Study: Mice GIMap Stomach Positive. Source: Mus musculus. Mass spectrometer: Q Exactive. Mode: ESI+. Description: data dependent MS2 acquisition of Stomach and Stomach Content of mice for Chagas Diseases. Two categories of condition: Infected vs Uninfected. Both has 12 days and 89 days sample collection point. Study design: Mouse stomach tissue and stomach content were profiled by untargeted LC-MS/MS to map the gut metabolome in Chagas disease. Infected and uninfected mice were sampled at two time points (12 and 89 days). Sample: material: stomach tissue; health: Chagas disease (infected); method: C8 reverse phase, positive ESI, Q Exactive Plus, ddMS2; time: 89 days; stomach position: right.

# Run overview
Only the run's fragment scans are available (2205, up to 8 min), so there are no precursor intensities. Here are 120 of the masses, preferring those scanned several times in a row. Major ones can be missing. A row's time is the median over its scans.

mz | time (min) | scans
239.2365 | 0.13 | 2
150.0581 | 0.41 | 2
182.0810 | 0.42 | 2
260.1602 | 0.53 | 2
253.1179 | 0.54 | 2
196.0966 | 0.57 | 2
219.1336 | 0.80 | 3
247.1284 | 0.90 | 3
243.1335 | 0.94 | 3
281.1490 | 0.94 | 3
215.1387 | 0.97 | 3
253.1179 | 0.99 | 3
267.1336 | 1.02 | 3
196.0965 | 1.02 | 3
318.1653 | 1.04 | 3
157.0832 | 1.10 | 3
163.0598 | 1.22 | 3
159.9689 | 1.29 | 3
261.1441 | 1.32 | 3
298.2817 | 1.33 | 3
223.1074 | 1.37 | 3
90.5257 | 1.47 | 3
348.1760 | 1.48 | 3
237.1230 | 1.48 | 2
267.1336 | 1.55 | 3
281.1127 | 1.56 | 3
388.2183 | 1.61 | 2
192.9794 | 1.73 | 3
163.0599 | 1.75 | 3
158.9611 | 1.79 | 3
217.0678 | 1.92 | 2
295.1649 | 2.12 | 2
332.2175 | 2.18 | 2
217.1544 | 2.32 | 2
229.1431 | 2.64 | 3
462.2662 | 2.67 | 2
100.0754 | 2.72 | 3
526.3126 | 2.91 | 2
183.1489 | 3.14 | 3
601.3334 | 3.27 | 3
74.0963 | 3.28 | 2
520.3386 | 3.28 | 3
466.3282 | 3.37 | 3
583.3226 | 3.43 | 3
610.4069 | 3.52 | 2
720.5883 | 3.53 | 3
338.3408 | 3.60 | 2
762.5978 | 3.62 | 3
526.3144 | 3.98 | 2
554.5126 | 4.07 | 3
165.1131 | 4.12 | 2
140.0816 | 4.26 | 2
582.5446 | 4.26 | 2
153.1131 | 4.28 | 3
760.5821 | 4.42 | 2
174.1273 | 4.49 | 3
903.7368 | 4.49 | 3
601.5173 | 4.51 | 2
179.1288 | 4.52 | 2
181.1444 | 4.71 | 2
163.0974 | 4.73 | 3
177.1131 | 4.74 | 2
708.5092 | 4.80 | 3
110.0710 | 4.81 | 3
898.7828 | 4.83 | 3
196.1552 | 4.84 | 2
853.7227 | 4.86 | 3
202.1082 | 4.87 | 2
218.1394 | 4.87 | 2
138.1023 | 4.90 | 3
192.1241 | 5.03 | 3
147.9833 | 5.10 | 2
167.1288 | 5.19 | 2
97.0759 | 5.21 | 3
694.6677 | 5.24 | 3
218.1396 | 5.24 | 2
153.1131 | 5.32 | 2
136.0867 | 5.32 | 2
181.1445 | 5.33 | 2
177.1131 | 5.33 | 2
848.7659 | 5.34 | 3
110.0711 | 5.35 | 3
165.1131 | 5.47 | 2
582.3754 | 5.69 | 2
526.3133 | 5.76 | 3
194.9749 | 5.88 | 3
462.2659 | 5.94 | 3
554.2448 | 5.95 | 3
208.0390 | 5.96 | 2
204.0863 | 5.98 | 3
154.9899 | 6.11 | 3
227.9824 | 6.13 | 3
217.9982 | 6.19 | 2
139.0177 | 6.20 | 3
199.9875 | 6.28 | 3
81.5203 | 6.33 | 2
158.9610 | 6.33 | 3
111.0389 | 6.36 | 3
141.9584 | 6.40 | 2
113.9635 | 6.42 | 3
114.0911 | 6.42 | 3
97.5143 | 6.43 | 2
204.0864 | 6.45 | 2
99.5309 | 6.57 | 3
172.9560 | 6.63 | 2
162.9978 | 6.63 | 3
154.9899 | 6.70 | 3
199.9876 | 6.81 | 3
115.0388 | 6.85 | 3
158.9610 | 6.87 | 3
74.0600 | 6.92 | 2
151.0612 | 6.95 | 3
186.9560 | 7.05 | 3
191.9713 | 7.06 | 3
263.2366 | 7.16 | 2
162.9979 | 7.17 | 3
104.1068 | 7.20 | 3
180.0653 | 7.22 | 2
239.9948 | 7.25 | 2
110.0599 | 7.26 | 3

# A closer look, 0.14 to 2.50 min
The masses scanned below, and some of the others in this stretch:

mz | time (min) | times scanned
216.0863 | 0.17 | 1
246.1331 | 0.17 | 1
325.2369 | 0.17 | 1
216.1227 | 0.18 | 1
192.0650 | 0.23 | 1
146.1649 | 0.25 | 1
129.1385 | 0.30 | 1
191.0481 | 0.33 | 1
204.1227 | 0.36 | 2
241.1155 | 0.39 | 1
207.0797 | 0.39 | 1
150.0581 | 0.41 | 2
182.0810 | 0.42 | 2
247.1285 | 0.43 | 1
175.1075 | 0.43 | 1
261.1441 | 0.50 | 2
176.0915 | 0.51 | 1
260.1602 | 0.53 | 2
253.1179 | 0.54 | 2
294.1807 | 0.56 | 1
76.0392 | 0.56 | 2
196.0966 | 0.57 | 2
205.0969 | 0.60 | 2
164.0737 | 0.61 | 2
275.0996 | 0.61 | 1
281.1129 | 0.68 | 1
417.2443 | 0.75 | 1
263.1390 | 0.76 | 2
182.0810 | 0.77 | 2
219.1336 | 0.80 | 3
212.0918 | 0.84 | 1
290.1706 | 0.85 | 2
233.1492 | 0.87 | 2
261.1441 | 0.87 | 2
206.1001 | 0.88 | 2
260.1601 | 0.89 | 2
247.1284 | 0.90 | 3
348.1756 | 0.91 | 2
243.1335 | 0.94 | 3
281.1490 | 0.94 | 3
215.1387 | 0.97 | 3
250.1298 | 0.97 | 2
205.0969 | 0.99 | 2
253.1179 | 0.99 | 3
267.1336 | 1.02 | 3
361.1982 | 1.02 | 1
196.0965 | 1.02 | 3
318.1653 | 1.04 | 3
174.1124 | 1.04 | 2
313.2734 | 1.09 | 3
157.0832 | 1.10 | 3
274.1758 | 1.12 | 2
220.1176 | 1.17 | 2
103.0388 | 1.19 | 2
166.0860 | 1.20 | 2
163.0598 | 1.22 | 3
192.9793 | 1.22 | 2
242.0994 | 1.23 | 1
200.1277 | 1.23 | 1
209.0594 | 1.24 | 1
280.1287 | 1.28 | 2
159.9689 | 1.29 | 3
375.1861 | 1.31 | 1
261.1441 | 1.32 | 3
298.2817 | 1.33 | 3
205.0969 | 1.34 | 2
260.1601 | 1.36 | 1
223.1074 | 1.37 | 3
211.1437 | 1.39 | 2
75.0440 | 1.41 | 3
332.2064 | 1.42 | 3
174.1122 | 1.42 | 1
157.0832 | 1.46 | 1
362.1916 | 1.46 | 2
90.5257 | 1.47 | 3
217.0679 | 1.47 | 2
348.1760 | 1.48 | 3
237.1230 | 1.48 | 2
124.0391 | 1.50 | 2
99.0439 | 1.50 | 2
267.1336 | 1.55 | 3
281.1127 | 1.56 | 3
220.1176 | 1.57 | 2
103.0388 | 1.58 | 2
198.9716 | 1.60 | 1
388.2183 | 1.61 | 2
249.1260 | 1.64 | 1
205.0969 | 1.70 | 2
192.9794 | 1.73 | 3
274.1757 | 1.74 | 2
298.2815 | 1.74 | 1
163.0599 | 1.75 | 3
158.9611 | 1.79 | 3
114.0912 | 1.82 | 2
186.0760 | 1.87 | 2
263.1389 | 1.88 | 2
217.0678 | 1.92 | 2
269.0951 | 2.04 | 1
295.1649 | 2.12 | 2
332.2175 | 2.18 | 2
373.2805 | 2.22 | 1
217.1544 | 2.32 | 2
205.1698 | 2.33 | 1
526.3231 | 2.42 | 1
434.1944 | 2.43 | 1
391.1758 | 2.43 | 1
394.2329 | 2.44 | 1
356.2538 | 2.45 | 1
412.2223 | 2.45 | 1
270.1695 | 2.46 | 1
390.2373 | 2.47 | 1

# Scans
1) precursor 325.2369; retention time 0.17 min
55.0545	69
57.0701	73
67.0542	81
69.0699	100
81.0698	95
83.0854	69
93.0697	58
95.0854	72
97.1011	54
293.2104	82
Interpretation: Formula only (level 4): C19H32O4, [M+H]+.
Assigned peaks: 55.0545 = C4H7+; 57.0701 = C4H9+; 67.0542 = C5H7+; 69.0699 = C5H9+; 81.0698 = C6H9+; 83.0854 = C6H11+; 93.0697 = C7H9+; 95.0854 = C7H11+; 97.1011 = C7H13+; 293.2104 = C18H29O3+

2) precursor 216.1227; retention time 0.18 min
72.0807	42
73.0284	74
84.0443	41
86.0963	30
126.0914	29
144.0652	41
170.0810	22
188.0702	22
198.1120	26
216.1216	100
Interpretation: Ion formula C10H18NO4+; adduct and structure open. Estimated probability 0.97.
Assigned peaks: 72.0807 = C4H10N+; 73.0284 = C3H5O2+; 84.0443 = C4H6NO+; 86.0963 = C5H12N+; 126.0914 = C7H12NO+; 144.0652 = C6H10NO3+; 170.0810 = C8H12NO3+; 198.1120 = C10H16NO3+; 216.1216 = C10H18NO4+ (precursor)

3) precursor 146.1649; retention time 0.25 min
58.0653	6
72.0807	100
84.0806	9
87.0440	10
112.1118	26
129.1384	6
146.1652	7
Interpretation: spermidine, C7H19N3, [M+H]+, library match (level 2). SMILES NCCCCNCCCN.
Assigned peaks: 58.0653 = C3H8N+; 72.0807 = C4H10N+ from *CCCCN; 129.1384 = C7H17N2+; 146.1652 = C7H20N3+ (precursor)

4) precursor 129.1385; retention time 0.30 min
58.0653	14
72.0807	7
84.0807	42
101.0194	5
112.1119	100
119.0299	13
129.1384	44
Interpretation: Comes out with scan 3, and the two masses fit one molecule, C7H19N3, as [M+H]+ there and [M+H-NH3]+ here. That would make the ion C7H17N2+.
Ranked candidates for C7H16N2 [M+H]+: 3-pyrrolidin-1-ylpropan-1-amine, NCCCN1CCCC1 0.23; none of these 0.77
Assigned peaks: 58.0653 = C3H8N+; 72.0807 = C4H10N+; 84.0807 = C5H10N+; 112.1119 = C7H14N+; 129.1384 = C7H17N2+ (precursor)

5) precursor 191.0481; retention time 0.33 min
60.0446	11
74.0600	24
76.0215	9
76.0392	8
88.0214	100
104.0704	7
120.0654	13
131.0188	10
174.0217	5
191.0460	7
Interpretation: C6H11N2O3S+; most likely C6H10N2O3S as [M+H]+. No structure assigned. Estimated probability 0.98. Likely class: Carboxylic acids and derivatives.
Ranked candidates for C6H10N2O3S [M+H]+: 2-[[(4R)-1,3-thiazolidine-4-carbonyl]amino]acetic acid, O=C(O)CNC(=O)C1CSCN1 (in silico) 0.22; none of these 0.78
Assigned peaks: 60.0446 = C2H6NO+; 74.0600 = C3H8NO+; 76.0215 = C2H6NS+; 76.0392 = C2H6NO2+; 88.0214 = C3H6NS+; 104.0704 = C4H10NO2+; 120.0654 = C4H10NO3+; 174.0217 = C6H8NO3S+; 191.0460 = C6H11N2O3S+ (precursor)

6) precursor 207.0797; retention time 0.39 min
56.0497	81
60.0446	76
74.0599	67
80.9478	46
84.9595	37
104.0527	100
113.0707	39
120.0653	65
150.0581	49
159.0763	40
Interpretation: [M+H]+ of C7H14N2O3S; probably Glycylmethionine, CSCCC(NC(=O)CN)C(=O)O or a near isomer. Estimated probability 0.84. Likely class: Carboxylic acids and derivatives.
Assigned peaks: 56.0497 = C3H6N+; 60.0446 = C2H6NO+; 74.0599 = C3H8NO+; 104.0527 = C4H10NS+; 113.0707 = C5H9N2O+; 120.0653 = C4H10NO3+; 150.0581 = C5H12NO2S+; 159.0763 = C6H11N2O3+

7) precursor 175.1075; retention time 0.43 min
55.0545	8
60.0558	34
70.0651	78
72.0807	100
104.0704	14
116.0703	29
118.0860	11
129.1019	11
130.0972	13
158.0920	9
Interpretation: C7H15N2O3+; most likely C7H14N2O3 as [M+H]+. No structure assigned. Estimated probability 0.98. Likely class: Carboxylic acids and derivatives.
Ranked candidates for C7H14N2O3 [M+H]+: Gly-Val, CC(C)C(NC(=O)CN)C(=O)O 0.50; none of these 0.50
Assigned peaks: 55.0545 = C4H7+; 70.0651 = C4H8N+; 72.0807 = C4H10N+; 104.0704 = C4H10NO2+; 116.0703 = C5H10NO2+; 118.0860 = C5H12NO2+; 129.1019 = C6H13N2O+

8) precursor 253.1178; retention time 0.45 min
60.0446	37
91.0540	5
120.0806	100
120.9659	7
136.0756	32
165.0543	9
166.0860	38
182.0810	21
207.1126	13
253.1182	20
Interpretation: Formula C12H16N2O4, ion [M+H]+. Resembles Ser-phe (NC(CO)C(=O)NC(Cc1ccccc1)C(=O)O) but not peak for peak; possibly an isomer. Belongs to Carboxylic acids and derivatives.
Assigned peaks: 60.0446 = C2H6NO+; 120.0806 = C8H10N+; 136.0756 = C8H10NO+; 166.0860 = C9H12NO2+; 207.1126 = C11H15N2O2+; 253.1182 = C12H17N2O4+ (precursor)

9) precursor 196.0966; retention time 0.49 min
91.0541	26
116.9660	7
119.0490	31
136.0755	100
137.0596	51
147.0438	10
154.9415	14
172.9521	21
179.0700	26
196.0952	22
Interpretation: [M+H]+ of C10H13NO3. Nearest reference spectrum Tyrosine methyl ester, COC(=O)C(N)Cc1ccc(O)cc1; the fit is partial, so an isomer is as likely.
Assigned peaks: 91.0541 = C7H7+; 119.0490 = C8H7O+; 136.0755 = C8H10NO+; 137.0596 = C8H9O2+; 147.0438 = C9H7O2+; 179.0700 = C10H11O3+; 196.0952 = C10H14NO3+ (precursor)

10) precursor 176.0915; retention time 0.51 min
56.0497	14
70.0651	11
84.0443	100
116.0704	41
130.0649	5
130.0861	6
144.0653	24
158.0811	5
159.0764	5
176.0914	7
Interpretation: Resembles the [M+H]+ spectrum of Amino adipic acid dimethyl ester (COC(=O)CCCC(N)C(=O)OC, m/z 190.1074); the precursor differs by -CH2. That gives C7H13NO4 ([M+H]+). Reads as one CH2 fewer (demethylated form or lower homolog). The formula is firmer than the structure.
Assigned peaks: 56.0497 = C3H6N+; 70.0651 = C4H8N+; 84.0443 = C4H6NO+; 116.0704 = C5H10NO2+; 130.0861 = C6H12NO2+; 144.0653 = C6H10NO3+; 158.0811 = C7H12NO3+; 176.0914 = C7H14NO4+ (precursor)

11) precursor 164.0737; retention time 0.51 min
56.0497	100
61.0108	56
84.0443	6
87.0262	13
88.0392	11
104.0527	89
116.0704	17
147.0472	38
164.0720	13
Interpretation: C6H13NO2S, seen as [M+H]+. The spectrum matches Methionine methyl ester, COC(=O)C(N)CCSC (MSI level 2). Class: Carboxylic acids and derivatives.
Assigned peaks: 56.0497 = C3H6N+; 61.0108 = C2H5S+; 84.0443 = C4H6NO+; 87.0262 = C4H7S+; 88.0392 = C3H6NO2+; 104.0527 = C4H10NS+; 116.0704 = C5H10NO2+; 147.0472 = C6H11O2S+; 164.0720 = C6H14NO2S+ (precursor)

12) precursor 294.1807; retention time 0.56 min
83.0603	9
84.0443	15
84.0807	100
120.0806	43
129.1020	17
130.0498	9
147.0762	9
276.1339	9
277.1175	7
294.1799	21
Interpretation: [M+H]+ of C15H23N3O3; a weak lead is Lysylphenylalanine, NCCCCC(N)C(=O)NC(Cc1ccccc1)C(=O)O or something close to it. Estimated probability 0.54. Likely class: Carboxylic acids and derivatives.
Assigned peaks: 83.0603 = C4H7N2+; 84.0443 = C4H6NO+; 84.0807 = C5H10N+; 120.0806 = C8H10N+; 129.1020 = C6H13N2O+; 130.0498 = C5H8NO3+; 147.0762 = C5H11N2O3+; 294.1799 = C15H24N3O3+ (precursor)

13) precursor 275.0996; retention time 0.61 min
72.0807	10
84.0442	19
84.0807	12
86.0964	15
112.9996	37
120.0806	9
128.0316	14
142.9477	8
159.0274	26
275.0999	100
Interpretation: Comes out with scan 8, and the two masses fit one molecule, C12H16N2O4, as [M+H]+ there and [M+Na]+ here. The ion is then C12H16N2NaO4+.
Ranked candidates for C12H16N2O4 [M+Na]+: CC(N)C(=O)NC(Cc1ccc(O)cc1)C(=O)O 0.07; H-Phe-Ser-OH, NC(Cc1ccccc1)C(=O)NC(CO)C(=O)O 0.03; none of these 0.90
Assigned peaks: 72.0807 = C4H10N+; 84.0442 = C4H6NO+; 84.0807 = C5H10N+; 86.0964 = C5H12N+; 120.0806 = C8H10N+; 128.0316 = C3H7NNaO3+; 275.0999 = C12H16N2NaO4+ (precursor)

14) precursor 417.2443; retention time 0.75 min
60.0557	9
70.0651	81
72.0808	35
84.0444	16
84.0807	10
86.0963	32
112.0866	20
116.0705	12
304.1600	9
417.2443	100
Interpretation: [M+H]+ of C17H32N6O6; a weak lead is Arg-Ile-Glu, CCC(C)C(NC(=O)C(N)CCCN=C(N)N)C(=O)NC(CCC(=O)O)C(=O)O or something close to it. Estimated probability 0.50.
Assigned peaks: 70.0651 = C4H8N+; 72.0808 = C4H10N+; 84.0444 = C4H6NO+; 84.0807 = C5H10N+; 86.0963 = C5H12N+; 112.0866 = C5H10N3+; 116.0705 = C5H10NO2+; 304.1600 = C11H22N5O5+; 417.2443 = C17H33N6O6+ (precursor)

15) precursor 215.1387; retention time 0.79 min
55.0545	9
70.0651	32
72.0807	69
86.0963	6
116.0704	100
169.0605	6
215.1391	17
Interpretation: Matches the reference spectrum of Valylproline. Formula C10H18N2O3, ion [M+H]+, structure CC(C)C(N)C(=O)N1CCCC1C(=O)O. Compound class: Carboxylic acids and derivatives.
Assigned peaks: 55.0545 = C4H7+; 70.0651 = C4H8N+ pyrrolinium (proline/pyrrolidine immonium); 72.0807 = C4H10N+ valine immonium; 86.0963 = C5H12N+; 116.0704 = C5H10NO2+ from *N1CCCC1C(=O)O; 215.1391 = C10H19N2O3+ (precursor)

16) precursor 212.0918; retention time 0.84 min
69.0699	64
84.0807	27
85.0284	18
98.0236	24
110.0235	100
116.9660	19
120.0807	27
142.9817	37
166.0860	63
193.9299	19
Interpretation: C10H14NO4+; most likely C10H13NO4 as [M+H]+. No structure assigned. Estimated probability 0.96.
Ranked candidates for C10H13NO4 [M+H]+: 6-Maleimidocaproic acid, O=C(O)CCCCCN1C(=O)C=CC1=O 0.39; 2-(2,5-dioxopyrrol-1-yl)-4-methylpentanoic acid, CC(C)CC(C(=O)O)N1C(=O)C=CC1=O 0.09; 2-(2,5-dioxopyrrol-1-yl)-3-methylpentanoic acid, CCC(C)C(C(=O)O)N1C(=O)C=CC1=O 0.04; 2-(2,5-dioxopyrrol-1-yl)hexanoic acid, CCCCC(C(=O)O)N1C(=O)C=CC1=O 0.03; none of these 0.45
Assigned peaks: 69.0699 = C5H9+; 84.0807 = C5H10N+; 85.0284 = C4H5O2+; 98.0236 = C4H4NO2+; 110.0235 = C5H4NO2+; 120.0807 = C8H10N+; 166.0860 = C9H12NO2+

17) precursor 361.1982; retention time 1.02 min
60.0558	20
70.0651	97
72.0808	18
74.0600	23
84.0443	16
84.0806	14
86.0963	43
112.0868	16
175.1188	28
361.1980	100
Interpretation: Best ion formula, uncertain: C17H25N6O3+. Estimated probability 0.69.
Ranked candidates for C17H24N6O3 [M+H]+: N=C(N)NCCCC(N)C(=O)NC(Cc1c[nH]c2ccccc12)C(=O)O 0.39; tryptophylarginine, NC(N)=NCCCC(NC(=O)C(N)Cc1c[nH]c2ccccc12)C(=O)O 0.03; none of these 0.58
Assigned peaks: 70.0651 = C4H8N+; 72.0808 = C4H10N+; 74.0600 = C3H8NO+; 84.0443 = C4H6NO+; 84.0806 = C5H10N+; 86.0963 = C5H12N+; 112.0868 = C5H10N3+; 175.1188 = C6H15N4O2+; 361.1980 = C17H25N6O3+ (precursor)

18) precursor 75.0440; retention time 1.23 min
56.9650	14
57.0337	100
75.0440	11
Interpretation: C3H7O2+; most likely C3H6O2 as [M+H]+. No structure assigned. Estimated probability 0.98.
Ranked candidates: propionate, CCC(=O)O as [M+H]+ 0.21; Reuterin, O=CCCO as [M+H]+ 0.13; Hydroxyacetone, CC(=O)CO as [M+H]+ 0.11; Glycerol, OCC(O)CO as [M+H-H2O]+ 0.05; none of these 0.50
Assigned peaks: 57.0337 = C3H5O+; 75.0440 = C3H7O2+ (precursor)

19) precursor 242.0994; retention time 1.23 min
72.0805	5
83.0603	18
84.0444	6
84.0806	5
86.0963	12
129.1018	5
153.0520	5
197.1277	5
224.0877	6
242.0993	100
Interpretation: Ion formula C9H17NNaO5+; adduct and structure open. Estimated probability 0.99.
Assigned peaks: 72.0805 = C4H10N+; 84.0444 = C4H6NO+; 84.0806 = C5H10N+; 86.0963 = C5H12N+; 153.0520 = C6H10NaO3+; 242.0993 = C9H17NNaO5+ (precursor)

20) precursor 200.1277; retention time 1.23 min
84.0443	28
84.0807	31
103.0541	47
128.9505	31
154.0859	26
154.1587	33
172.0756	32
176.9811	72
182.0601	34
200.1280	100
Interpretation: Best ion formula, uncertain: C10H18NO3+. Estimated probability 0.53.
Assigned peaks: 84.0443 = C4H6NO+; 84.0807 = C5H10N+; 103.0541 = C8H7+; 154.0859 = C8H12NO2+; 200.1280 = C10H18NO3+ (precursor)

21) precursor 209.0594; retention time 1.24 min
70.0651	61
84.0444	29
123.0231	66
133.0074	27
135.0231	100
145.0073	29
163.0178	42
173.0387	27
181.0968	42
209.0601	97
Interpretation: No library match. Formula: undetermined. Neutral losses: 2 H2O to 173.0387, C2H6O to 163.0178. By mass alone: 84.0444 C4H6NO+, 70.0651 C4H8N+. Possible markers: 84.0444 (glutamate or glutamine fragment), 70.0651 (proline immonium).

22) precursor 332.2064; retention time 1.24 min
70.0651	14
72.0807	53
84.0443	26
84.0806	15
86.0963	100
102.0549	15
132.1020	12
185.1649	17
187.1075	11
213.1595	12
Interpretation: Best ion formula, uncertain: C16H30NO6+. Estimated probability 0.71.
Assigned peaks: 70.0651 = C4H8N+; 72.0807 = C4H10N+; 84.0443 = C4H6NO+; 84.0806 = C5H10N+; 86.0963 = C5H12N+; 102.0549 = C4H8NO2+; 132.1020 = C6H14NO2+

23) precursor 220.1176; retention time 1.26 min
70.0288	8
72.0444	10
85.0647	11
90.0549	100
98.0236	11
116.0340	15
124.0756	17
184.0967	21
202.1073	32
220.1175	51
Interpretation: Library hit: pantothenic acid; C9H17NO5; [M+H]+; CC(C)(CO)C(O)C(=O)NCCC(=O)O. Belongs to Organooxygen compounds.
Assigned peaks: 70.0288 = C3H4NO+; 72.0444 = C3H6NO+; 85.0647 = C5H9O+; 90.0549 = C3H8NO2+; 98.0236 = C4H4NO2+; 116.0340 = C4H6NO3+ from *C(=O)NCCC(=O)O; 124.0756 = C7H10NO+; 184.0967 = C9H14NO3+; 202.1073 = C9H16NO4+; 220.1175 = C9H18NO5+ (precursor)

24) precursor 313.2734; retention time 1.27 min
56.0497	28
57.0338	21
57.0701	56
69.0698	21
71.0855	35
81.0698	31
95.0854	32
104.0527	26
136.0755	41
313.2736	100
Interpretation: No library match. Formula: undetermined. By mass alone: 95.0854 C7H11+, 81.0698 C6H9+, 71.0855 C5H11+, 69.0698 C5H9+, 57.0701 C4H9+, 57.0338 C3H5O+, 56.0497 C3H6N+.

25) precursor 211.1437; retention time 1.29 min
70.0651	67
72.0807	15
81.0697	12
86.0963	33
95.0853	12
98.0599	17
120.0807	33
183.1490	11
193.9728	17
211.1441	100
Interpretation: C11H19N2O2+; most likely C11H18N2O2 as [M+H]+. No structure assigned. Estimated probability 0.86. Likely class: Carboxylic acids and derivatives.
Ranked candidates for C11H18N2O2 [M+H]+: Cyclo(proline-leucine), CC(C)CC1NC(=O)C2CCCN2C1=O 0.48; none of these 0.52
Assigned peaks: 70.0651 = C4H8N+; 72.0807 = C4H10N+; 81.0697 = C6H9+; 86.0963 = C5H12N+; 95.0853 = C7H11+; 98.0599 = C5H8NO+; 120.0807 = C8H10N+; 183.1490 = C10H19N2O+; 211.1441 = C11H19N2O2+ (precursor)

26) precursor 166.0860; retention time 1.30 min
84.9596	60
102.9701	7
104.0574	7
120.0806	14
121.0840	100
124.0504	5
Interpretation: Best ion formula, uncertain: C9H12NO2+. Much of the strong signal is not assigned to this ion.

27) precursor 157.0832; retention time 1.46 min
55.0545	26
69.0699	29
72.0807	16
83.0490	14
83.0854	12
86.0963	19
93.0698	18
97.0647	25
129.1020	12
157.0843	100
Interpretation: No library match. Formula: undetermined. By mass alone: 83.0490 C5H7O+.

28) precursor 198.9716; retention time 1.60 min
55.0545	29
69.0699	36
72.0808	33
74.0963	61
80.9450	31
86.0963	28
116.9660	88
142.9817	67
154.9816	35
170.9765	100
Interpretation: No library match. Formula: undetermined. Neutral losses: CO to 170.9765, CO2 to 154.9816.

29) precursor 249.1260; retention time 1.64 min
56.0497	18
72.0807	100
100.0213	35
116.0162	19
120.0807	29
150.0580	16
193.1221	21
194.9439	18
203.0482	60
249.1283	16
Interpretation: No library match. Formula: undetermined. By mass alone: 72.0807 C4H10N+, 56.0497 C3H6N+.

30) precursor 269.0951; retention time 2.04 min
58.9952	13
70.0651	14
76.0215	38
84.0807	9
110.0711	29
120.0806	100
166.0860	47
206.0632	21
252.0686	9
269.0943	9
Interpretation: [M+H]+ of C12H16N2O3S; a weak lead is Cysteinyl-phenylalanine, NC(CS)C(=O)NC(Cc1ccccc1)C(=O)O or something close to it. Estimated probability 0.52. Likely class: Carboxylic acids and derivatives.
Ranked candidates for C12H16N2O3S [M+H]+: Cysteinyl-phenylalanine, NC(CS)C(=O)NC(Cc1ccccc1)C(=O)O 0.44; none of these 0.56
Assigned peaks: 58.9952 = C2H3S+; 70.0651 = C4H8N+; 76.0215 = C2H6NS+; 84.0807 = C5H10N+; 120.0806 = C8H10N+; 166.0860 = C9H12NO2+; 206.0632 = C11H12NOS+; 252.0686 = C12H14NO3S+; 269.0943 = C12H17N2O3S+ (precursor)

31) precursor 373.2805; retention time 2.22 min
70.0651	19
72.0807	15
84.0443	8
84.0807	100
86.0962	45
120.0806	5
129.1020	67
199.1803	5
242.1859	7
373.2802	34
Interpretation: [M+H]+ of C18H36N4O4; a weak lead is Lys-Ile-Leu, CCC(C)C(NC(=O)C(N)CCCCN)C(=O)NC(CC(C)C)C(=O)O or something close to it. Estimated probability 0.52.
Assigned peaks: 70.0651 = C4H8N+; 72.0807 = C4H10N+; 84.0443 = C4H6NO+; 84.0807 = C5H10N+; 86.0962 = C5H12N+; 120.0806 = C8H10N+; 129.1020 = C6H13N2O+; 199.1803 = C11H23N2O+; 242.1859 = C12H24N3O2+; 373.2802 = C18H37N4O4+ (precursor)

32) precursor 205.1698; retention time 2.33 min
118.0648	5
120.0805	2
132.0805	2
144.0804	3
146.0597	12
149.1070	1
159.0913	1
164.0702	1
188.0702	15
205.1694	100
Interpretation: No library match. Formula: undetermined. By mass alone: 149.1070 C9H13N2+, 132.0805 C9H10N+, 120.0805 C8H10N+, 118.0648 C8H8N+.

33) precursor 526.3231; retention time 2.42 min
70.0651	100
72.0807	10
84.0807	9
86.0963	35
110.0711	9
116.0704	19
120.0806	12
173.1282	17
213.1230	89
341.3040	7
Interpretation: C25H44N5O7+; most likely C25H43N5O7 as [M+H]+. No structure assigned. Estimated probability 0.93. Likely class: Polypeptides.
Ranked candidates for C25H43N5O7 [M+H]+: CCC(C)C(NC(=O)C(CO)NC(=O)C(N)CC(C)C)C(=O)N1CCCC1C(=O)N1CCCC1C(=O)O 0.09; CC(C)CC(NC(=O)C(NC(=O)C(N)C(C)C)C(C)O)C(=O)N1CCCC1C(=O)N1CCCC1C(=O)O (in silico) 0.08; none of these 0.83
Assigned peaks: 70.0651 = C4H8N+; 72.0807 = C4H10N+; 84.0807 = C5H10N+; 86.0963 = C5H12N+; 110.0711 = C5H8N3+; 116.0704 = C5H10NO2+; 120.0806 = C8H10N+; 173.1282 = C8H17N2O2+; 213.1230 = C10H17N2O3+; 341.3040 = C21H41O3+

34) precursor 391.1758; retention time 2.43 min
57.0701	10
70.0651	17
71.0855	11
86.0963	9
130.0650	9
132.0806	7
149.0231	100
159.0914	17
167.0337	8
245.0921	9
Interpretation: C22H22N4O3, [M+H]+: H-trp-trp-oh or an isomer (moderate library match). NC(Cc1c[nH]c2ccccc12)C(=O)NC(Cc1c[nH]c2ccccc12)C(=O)O. Class: Organic acids and derivatives > Carboxylic acids and derivatives.
Assigned peaks: 57.0701 = C4H9+; 70.0651 = C4H8N+; 71.0855 = C5H11+; 86.0963 = C5H12N+; 130.0650 = C9H8N+; 132.0806 = C9H10N+; 149.0231 = C8H5O3+; 159.0914 = C10H11N2+; 245.0921 = C13H13N2O3+

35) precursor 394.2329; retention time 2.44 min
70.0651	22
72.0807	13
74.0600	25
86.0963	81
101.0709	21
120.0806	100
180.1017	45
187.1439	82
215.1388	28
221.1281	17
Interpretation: C20H32N3O5+; most likely C20H31N3O5 as [M+H]+. No structure assigned. Estimated probability 0.95. Likely class: Polypeptides.
Ranked candidates for C20H31N3O5 [M+H]+: COC(=O)C(Cc1ccccc1)NC(=O)C(CC(C)C)NC(=O)C(N)C(C)O (in silico) 0.12; CCC(C)C(NC(=O)C(N)C(C)O)C(=O)NC(Cc1ccccc1)C(=O)OC (in silico) 0.05; none of these 0.83
Assigned peaks: 70.0651 = C4H8N+; 72.0807 = C4H10N+; 74.0600 = C3H8NO+; 86.0963 = C5H12N+; 101.0709 = C4H9N2O+; 120.0806 = C8H10N+; 180.1017 = C10H14NO2+; 187.1439 = C9H19N2O2+; 215.1388 = C10H19N2O3+; 221.1281 = C12H17N2O2+

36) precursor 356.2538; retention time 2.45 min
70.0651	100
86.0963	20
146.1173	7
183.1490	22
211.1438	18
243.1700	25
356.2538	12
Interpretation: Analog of diprotin A (CCC(C)C(N)C(=O)N1CCCC1C(=O)NC(C(=O)O)C(C)CC); mass difference +14.0157, +CH2. That gives C18H33N3O4 ([M+H]+). Most simply one more CH2 (methylated form or homolog), position undetermined.
Assigned peaks: 70.0651 = C4H8N+; 86.0963 = C5H12N+; 146.1173 = C7H16NO2+; 183.1490 = C10H19N2O+; 211.1438 = C11H19N2O2+; 243.1700 = C12H23N2O3+; 356.2538 = C18H34N3O4+ (precursor)

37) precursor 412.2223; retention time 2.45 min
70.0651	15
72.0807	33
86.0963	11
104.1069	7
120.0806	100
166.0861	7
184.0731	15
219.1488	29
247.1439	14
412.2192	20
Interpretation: C23H30N3O4+; most likely C23H29N3O4 as [M+H]+. No structure assigned. Estimated probability 0.96.
Assigned peaks: 70.0651 = C4H8N+; 72.0807 = C4H10N+; 86.0963 = C5H12N+; 104.1069 = C5H14NO+; 120.0806 = C8H10N+; 166.0861 = C9H12NO2+; 219.1488 = C13H19N2O+; 247.1439 = C14H19N2O2+; 412.2192 = C23H30N3O4+ (precursor)

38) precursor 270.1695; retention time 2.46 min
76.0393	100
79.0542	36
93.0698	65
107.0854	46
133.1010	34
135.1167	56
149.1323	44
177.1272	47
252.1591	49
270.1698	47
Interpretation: C14H24NO4+; most likely C14H23NO4 as [M+H]+. No structure assigned. Estimated probability 0.71. Likely class: Carboxylic acids and derivatives.
Ranked candidates for C14H23NO4 [M+H]+: CCCCCC1C(=O)CCC1CC(=O)NCC(=O)O (in silico) 0.12; none of these 0.88
Assigned peaks: 76.0393 = C2H6NO2+; 79.0542 = C6H7+; 93.0698 = C7H9+; 107.0854 = C8H11+; 133.1010 = C10H13+; 135.1167 = C10H15+; 149.1323 = C11H17+; 177.1272 = C12H17O+; 252.1591 = C14H22NO3+; 270.1698 = C14H24NO4+ (precursor)

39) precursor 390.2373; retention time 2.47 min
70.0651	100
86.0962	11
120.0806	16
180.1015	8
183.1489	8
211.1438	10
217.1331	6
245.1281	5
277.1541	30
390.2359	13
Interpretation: C21H32N3O4+; most likely C21H31N3O4 as [M+H]+. No structure assigned. Estimated probability 0.99.
Ranked candidates for C21H31N3O4 [M+H]+: COC(=O)C(Cc1ccccc1)NC(=O)C1CCCN1C(=O)C(N)CC(C)C (in silico) 0.20; none of these 0.80
Assigned peaks: 70.0651 = C4H8N+; 86.0962 = C5H12N+; 120.0806 = C8H10N+; 180.1015 = C10H14NO2+; 183.1489 = C10H19N2O+; 211.1438 = C11H19N2O2+; 217.1331 = C13H17N2O+; 245.1281 = C14H17N2O2+; 277.1541 = C15H21N2O3+; 390.2359 = C21H32N3O4+ (precursor)

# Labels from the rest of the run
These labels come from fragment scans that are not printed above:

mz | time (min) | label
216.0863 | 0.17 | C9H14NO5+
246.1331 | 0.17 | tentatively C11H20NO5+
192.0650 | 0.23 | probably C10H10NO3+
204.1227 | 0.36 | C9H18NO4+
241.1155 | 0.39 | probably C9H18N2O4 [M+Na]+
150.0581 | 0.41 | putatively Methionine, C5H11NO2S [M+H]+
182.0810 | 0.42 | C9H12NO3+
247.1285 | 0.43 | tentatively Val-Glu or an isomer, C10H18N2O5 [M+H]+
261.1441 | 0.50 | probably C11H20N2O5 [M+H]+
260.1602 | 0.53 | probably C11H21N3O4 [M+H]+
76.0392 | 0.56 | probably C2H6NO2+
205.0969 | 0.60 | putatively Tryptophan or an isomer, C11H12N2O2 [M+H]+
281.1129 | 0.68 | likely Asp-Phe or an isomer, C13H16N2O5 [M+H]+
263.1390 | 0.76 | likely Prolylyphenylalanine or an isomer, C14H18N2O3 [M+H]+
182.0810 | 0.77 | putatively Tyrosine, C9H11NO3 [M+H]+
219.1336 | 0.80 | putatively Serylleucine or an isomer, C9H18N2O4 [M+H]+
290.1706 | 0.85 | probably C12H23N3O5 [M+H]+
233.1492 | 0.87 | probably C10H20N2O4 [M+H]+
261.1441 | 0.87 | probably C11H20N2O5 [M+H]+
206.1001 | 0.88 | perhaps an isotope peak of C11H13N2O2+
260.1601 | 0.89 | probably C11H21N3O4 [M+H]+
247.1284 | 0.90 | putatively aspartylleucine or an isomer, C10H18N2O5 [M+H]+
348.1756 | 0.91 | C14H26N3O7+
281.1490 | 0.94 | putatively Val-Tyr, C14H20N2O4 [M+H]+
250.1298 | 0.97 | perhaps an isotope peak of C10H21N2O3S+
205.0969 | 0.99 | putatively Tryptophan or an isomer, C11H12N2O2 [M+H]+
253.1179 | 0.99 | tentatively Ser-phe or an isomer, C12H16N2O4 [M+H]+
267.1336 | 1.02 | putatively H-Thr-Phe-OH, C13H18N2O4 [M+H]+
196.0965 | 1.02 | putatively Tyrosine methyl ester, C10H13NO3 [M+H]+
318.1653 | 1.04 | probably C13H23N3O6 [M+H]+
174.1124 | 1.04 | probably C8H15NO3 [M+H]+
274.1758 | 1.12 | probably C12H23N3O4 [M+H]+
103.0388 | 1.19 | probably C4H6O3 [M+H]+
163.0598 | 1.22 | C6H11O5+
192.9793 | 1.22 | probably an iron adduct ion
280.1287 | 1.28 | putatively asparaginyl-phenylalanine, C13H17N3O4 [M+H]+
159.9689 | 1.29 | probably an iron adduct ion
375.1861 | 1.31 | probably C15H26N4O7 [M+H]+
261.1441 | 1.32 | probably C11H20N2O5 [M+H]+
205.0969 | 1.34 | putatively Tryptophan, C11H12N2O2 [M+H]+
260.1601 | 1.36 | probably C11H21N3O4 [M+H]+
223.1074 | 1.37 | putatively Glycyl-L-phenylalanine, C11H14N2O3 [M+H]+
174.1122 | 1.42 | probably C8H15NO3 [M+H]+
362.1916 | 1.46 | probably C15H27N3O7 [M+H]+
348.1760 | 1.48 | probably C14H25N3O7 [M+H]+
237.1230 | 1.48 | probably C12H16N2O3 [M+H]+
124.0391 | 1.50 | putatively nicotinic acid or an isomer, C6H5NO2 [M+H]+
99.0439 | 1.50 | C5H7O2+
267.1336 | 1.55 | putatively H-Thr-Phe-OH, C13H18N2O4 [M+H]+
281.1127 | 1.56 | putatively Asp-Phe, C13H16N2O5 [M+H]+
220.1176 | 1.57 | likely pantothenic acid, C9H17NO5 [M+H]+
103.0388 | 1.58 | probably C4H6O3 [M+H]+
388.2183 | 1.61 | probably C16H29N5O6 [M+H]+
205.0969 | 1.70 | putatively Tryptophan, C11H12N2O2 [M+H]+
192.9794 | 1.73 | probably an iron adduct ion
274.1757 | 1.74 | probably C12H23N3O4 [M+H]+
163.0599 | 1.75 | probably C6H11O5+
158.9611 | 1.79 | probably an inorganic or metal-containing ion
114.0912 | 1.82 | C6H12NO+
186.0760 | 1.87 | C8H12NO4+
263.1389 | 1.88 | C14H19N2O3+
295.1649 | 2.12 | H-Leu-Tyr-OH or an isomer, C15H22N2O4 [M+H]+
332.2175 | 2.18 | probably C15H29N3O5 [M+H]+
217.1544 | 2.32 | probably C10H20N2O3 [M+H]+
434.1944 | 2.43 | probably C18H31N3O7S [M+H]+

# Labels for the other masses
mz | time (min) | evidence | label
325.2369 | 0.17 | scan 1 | probably C19H32O4 [M+H]+
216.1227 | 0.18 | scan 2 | C10H18NO4+
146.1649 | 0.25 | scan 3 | putatively spermidine, C7H19N3 [M+H]+
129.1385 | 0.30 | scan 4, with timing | probably [M+H-NH3]+ of the molecule that gives 146.1649 (putatively spermidine)
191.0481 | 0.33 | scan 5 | probably C6H10N2O3S [M+H]+
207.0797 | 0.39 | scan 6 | likely Glycylmethionine or an isomer, C7H14N2O3S [M+H]+
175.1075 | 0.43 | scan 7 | probably C7H14N2O3 [M+H]+
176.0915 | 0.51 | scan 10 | probably C7H13NO4 [M+H]+
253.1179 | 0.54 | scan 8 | tentatively Ser-phe or an isomer, C12H16N2O4 [M+H]+
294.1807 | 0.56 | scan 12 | tentatively Lysylphenylalanine or an isomer, C15H23N3O3 [M+H]+
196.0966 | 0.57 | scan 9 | tentatively Tyrosine methyl ester or an isomer, C10H13NO3 [M+H]+
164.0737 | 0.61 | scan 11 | putatively Methionine methyl ester, C6H13NO2S [M+H]+
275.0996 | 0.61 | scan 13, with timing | probably [M+Na]+ of the molecule that gives 253.1179 (tentatively Ser-phe or an isomer)
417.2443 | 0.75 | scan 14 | tentatively Arg-Ile-Glu or an isomer, C17H32N6O6 [M+H]+
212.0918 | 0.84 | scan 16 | probably C10H13NO4 [M+H]+
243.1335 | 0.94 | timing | probably [M+H-NH3]+ of the molecule that gives 260.1601 (C11H21N3O4)
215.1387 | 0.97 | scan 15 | putatively Valylproline, C10H18N2O3 [M+H]+
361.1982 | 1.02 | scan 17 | tentatively C17H25N6O3+
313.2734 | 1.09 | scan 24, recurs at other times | not assigned (perhaps background, or a peak's tail)
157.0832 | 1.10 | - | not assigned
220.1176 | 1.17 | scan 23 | putatively pantothenic acid, C9H17NO5 [M+H]+
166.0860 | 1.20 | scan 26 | tentatively C9H12NO2+ (the spectrum may be mixed)
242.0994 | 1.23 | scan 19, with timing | probably [M+Na]+ of the molecule that gives 220.1176 (putatively pantothenic acid)
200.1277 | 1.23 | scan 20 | tentatively C10H18NO3+
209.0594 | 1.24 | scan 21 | not assigned
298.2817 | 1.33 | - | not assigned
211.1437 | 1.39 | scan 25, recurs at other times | probably C11H18N2O2 [M+H]+ (perhaps background, or a peak's tail)
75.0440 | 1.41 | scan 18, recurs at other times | probably C3H6O2 [M+H]+ (perhaps background, or a peak's tail)
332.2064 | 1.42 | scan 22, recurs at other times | tentatively C16H30NO6+ (perhaps background, or a peak's tail)
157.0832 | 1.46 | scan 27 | not assigned
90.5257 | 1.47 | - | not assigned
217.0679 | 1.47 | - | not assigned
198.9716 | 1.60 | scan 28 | not assigned
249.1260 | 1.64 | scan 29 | not assigned
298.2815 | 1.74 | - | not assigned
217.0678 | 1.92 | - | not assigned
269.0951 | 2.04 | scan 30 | tentatively Cysteinyl-phenylalanine or an isomer, C12H16N2O3S [M+H]+
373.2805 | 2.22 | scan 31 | tentatively Lys-Ile-Leu or an isomer, C18H36N4O4 [M+H]+
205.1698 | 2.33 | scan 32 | not assigned
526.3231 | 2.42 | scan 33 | probably C25H43N5O7 [M+H]+
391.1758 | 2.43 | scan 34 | tentatively H-trp-trp-oh or an isomer, C22H22N4O3 [M+H]+
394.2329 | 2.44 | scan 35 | probably C20H31N3O5 [M+H]+
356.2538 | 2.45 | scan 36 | probably C18H33N3O4 [M+H]+
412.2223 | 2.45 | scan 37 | probably C23H29N3O4 [M+H]+
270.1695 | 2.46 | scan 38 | probably C14H23NO4 [M+H]+
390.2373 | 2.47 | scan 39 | probably C21H31N3O4 [M+H]+

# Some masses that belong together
- At 0.25 min, 2 masses probably come from one molecule, putatively spermidine (C7H19N3): 146.1649 [M+H]+ and 129.1385 [M+H-NH3]+.
- At 0.54 min, 2 masses probably come from one molecule, tentatively Ser-phe or an isomer (C12H16N2O4): 253.1179 [M+H]+ and 275.0996 [M+Na]+.
- At 0.89 min, 2 masses probably come from one molecule, C11H21N3O4: 260.1601 [M+H]+ and 243.1335 [M+H-NH3]+.
- At 1.17 min, 2 masses probably come from one molecule, putatively pantothenic acid (C9H17NO5): 220.1176 [M+H]+ and 242.0994 [M+Na]+.